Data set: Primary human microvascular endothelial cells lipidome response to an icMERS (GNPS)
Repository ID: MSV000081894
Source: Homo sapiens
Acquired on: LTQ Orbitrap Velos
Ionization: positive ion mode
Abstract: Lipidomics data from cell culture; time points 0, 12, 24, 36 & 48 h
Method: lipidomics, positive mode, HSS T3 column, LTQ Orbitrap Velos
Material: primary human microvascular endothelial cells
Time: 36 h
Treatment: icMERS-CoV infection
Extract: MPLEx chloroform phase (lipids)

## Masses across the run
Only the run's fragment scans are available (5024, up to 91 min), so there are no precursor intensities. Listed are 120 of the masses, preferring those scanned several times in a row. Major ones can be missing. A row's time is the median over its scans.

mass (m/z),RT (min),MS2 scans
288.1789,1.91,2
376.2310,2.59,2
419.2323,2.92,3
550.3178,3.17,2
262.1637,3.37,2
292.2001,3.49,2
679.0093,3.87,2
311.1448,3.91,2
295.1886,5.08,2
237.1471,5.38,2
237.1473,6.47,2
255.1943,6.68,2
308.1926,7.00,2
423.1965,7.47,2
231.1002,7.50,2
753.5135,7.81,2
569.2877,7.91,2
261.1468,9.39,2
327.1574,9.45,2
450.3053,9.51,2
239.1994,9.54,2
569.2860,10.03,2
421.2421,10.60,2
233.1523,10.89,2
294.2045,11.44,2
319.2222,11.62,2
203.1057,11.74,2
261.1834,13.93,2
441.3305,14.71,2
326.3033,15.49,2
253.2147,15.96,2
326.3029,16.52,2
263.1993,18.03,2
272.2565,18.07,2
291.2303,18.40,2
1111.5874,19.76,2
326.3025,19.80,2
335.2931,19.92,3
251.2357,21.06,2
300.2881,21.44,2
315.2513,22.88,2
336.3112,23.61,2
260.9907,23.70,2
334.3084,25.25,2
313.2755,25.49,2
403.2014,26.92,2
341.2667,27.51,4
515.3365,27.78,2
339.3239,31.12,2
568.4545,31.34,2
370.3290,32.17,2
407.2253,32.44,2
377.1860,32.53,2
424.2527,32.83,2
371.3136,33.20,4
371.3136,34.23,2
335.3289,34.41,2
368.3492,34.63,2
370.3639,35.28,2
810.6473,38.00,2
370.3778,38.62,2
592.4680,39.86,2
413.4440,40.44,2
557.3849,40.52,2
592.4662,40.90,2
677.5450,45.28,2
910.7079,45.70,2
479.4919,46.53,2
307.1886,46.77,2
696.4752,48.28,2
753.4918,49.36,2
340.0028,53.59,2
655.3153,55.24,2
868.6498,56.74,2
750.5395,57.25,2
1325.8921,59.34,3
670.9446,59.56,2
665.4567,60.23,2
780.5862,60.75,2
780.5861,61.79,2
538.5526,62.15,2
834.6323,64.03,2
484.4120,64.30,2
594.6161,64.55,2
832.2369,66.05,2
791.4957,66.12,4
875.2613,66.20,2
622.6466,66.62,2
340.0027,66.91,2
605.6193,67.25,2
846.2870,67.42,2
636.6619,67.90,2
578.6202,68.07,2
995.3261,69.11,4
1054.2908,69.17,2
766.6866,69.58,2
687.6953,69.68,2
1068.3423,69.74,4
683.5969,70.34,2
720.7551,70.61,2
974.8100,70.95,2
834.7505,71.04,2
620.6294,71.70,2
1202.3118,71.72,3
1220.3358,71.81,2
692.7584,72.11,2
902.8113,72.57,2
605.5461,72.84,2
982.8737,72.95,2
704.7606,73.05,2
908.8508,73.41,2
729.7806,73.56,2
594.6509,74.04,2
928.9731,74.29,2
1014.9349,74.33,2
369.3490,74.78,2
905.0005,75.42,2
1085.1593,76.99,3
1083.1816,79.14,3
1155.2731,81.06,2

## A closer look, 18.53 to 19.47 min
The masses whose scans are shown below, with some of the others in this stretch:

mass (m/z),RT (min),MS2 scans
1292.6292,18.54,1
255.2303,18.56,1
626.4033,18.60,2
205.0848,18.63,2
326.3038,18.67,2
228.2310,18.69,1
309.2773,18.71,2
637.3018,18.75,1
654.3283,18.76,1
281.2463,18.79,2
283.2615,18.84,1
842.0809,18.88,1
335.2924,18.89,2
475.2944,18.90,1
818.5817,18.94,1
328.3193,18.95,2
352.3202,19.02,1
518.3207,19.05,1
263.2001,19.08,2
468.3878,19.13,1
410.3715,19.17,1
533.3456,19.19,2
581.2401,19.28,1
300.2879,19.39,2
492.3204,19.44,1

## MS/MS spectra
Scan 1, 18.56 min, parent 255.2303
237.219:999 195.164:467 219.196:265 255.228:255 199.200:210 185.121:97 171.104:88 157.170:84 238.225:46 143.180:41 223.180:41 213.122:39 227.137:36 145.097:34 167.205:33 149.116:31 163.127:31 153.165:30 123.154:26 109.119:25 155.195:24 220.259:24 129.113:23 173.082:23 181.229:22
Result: Tentative composition C16H31O2+.

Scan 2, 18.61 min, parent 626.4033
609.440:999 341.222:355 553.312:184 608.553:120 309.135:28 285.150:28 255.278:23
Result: Ion formula C37H56NO7+; adduct and structure open. A better scan would help confirm this. Much of the strong signal is not assigned to this ion.

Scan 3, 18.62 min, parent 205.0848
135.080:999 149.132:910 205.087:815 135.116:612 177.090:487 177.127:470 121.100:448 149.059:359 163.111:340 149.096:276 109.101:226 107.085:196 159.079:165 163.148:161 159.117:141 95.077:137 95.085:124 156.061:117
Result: Tentative composition C12H13O3+.

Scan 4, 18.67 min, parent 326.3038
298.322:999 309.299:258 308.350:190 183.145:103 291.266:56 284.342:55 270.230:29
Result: Ion formula C20H40NO2+; adduct and structure open. A better scan would help confirm this. Much of the strong signal is not assigned to this ion.

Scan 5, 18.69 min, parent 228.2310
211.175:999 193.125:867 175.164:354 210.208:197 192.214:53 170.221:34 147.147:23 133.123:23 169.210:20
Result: Tentative composition C14H30NO+. A better scan would help confirm this. Much of the strong signal is not assigned to this ion.

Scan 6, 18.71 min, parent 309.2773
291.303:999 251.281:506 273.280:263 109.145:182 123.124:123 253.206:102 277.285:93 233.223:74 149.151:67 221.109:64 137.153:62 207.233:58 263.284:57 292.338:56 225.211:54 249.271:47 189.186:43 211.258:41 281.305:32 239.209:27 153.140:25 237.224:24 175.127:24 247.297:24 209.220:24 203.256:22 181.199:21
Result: Ion formula C20H37O2+; adduct and structure open. A better scan would help confirm this. Much of the strong signal is not assigned to this ion.

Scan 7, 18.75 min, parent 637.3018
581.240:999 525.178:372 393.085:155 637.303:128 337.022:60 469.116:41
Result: Formula candidates: C29H49O15+, score 0.46. Mass differences fit C4H8 to 581.240.

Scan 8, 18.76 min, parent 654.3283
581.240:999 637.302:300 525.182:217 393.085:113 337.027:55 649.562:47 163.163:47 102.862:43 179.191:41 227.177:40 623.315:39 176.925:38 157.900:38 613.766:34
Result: Tentative composition C33H54NO8P2+.
Candidates for C33H50O8P2 [M+NH4]+, with the chance of each:
- CC(C)(C)c1ccc(OP2(=O)OCC3(CO2)COP(=O)(Oc2ccc(C(C)(C)C)cc2C(C)(C)C)OC3)c(C(C)(C)C)c1: 33%
- other: 67%
Fragment ions:
- 227.177 C17H23+
- 393.085 C15H23O8P2+
- 581.240 C29H43O8P2+ loss of C4H11N
- 637.302 C33H51O8P2+ loss of NH3

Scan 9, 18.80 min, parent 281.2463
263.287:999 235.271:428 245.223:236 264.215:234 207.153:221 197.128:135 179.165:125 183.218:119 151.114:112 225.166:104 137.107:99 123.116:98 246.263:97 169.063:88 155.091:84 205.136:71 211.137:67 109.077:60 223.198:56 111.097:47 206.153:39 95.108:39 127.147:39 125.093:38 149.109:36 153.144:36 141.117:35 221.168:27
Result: Ion formula C18H33O2+; adduct and structure open. A better scan would help confirm this. Much of the strong signal is not assigned to this ion.

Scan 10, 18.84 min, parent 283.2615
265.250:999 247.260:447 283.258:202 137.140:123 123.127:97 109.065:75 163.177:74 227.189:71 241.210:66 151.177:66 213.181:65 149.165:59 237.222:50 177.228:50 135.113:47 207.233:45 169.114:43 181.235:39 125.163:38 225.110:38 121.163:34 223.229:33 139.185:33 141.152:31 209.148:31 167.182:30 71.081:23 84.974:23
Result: Likely formula C18H34O2 ([M+H]+, ion C18H35O2+).

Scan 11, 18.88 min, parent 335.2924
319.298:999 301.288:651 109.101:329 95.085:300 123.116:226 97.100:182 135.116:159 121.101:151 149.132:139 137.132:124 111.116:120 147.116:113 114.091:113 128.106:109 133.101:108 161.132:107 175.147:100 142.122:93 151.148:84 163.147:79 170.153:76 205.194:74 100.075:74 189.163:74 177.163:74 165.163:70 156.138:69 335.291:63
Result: Likely formula C22H38O2 ([M+H]+, ion C22H39O2+).
Fragment ions:
- 95.085 C7H11+
- 97.100 C7H13+
- 109.101 C8H13+
- 111.116 C8H15+
- 121.101 C9H13+
- 123.116 C9H15+
- 133.101 C10H13+
- 135.116 C10H15+
- 137.132 C10H17+
- 147.116 C11H15+
- 149.132 C11H17+
- 151.148 C11H19+
- 161.132 C12H17+
- 163.147 C12H19+
- 165.163 C12H21+
- 175.147 C13H19+
- 177.163 C13H21+
- 189.163 C14H21+
- 205.194 C15H25+
- 335.291 precursor

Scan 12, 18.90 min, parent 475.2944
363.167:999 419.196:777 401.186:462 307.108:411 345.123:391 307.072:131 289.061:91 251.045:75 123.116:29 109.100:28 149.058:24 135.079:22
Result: Tentative composition C28H44O4P+. Much of the strong signal is not assigned to this ion.

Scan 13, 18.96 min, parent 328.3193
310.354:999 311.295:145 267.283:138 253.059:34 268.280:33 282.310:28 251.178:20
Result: Tentative composition C20H42NO2+. Much of the strong signal is not assigned to this ion.

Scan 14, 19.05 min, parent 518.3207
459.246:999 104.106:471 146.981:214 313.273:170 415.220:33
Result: C24H50NO7P, seen as [M+Na]+: LPC 16:0. (lysophosphatidylcholine).
Fragment ions:
- 104.106 C5H14NO+
- 146.981 C2H5NaO4P+
- 313.273 C19H37O3+
- 415.220 C19H37NaO6P+
- 459.246 C21H41NaO7P+ loss of C3H9N

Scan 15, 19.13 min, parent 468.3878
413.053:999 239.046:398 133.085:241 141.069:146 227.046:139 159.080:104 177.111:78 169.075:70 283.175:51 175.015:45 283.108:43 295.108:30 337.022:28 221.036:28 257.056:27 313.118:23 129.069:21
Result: Tentative composition C24H54NO7+. Much of the strong signal is not assigned to this ion.

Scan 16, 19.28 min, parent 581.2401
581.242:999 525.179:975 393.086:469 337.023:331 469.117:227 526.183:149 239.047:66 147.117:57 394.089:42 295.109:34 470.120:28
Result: Mass differences fit C4H8 to 525.179. Small ions: 147.117 C11H15+.

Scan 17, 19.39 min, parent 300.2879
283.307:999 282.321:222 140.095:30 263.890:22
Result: Ion formula C18H38NO2+; adduct and structure open. Much of the strong signal is not assigned to this ion.

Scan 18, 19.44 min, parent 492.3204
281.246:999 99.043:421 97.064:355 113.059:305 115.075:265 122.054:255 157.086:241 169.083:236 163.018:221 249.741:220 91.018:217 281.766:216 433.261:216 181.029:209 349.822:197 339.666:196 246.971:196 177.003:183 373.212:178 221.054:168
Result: Tentative composition C28H47NO4P+. A better scan would help confirm this.

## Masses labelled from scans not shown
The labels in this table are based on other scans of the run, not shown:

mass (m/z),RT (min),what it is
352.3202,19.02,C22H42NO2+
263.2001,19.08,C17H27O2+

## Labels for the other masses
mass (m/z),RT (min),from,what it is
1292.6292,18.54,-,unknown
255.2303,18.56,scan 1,tentatively C16H31O2+
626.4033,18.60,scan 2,probably C37H56NO7+ (the spectrum may be mixed)
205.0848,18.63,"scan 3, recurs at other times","tentatively C12H13O3+ (perhaps background, or a peak's tail)"
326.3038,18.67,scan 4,probably C20H40NO2+ (the spectrum may be mixed)
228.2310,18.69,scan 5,tentatively C14H30NO+ (the spectrum may be mixed)
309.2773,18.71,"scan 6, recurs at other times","probably C20H37O2+ (the spectrum may be mixed) (perhaps background, or a peak's tail)"
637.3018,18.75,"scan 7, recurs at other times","unknown (perhaps background, or a peak's tail)"
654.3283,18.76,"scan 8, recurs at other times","tentatively C33H54NO8P2+ (perhaps background, or a peak's tail)"
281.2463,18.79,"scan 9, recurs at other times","probably C18H33O2+ (the spectrum may be mixed) (perhaps background, or a peak's tail)"
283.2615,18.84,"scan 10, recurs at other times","probably C18H34O2 [M+H]+ (perhaps background, or a peak's tail)"
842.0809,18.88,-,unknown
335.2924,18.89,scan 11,probably C22H38O2 [M+H]+
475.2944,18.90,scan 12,tentatively C28H44O4P+ (the spectrum may be mixed)
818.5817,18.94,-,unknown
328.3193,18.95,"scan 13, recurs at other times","tentatively C20H42NO2+ (the spectrum may be mixed) (perhaps background, or a peak's tail)"
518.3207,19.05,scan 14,"putatively LPC 16:0, C24H50NO7P [M+Na]+"
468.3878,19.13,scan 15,tentatively C24H54NO7+ (the spectrum may be mixed)
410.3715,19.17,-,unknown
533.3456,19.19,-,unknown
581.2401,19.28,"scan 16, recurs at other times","unknown (perhaps background, or a peak's tail)"
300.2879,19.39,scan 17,probably C18H38NO2+ (the spectrum may be mixed)
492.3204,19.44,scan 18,tentatively C28H47NO4P+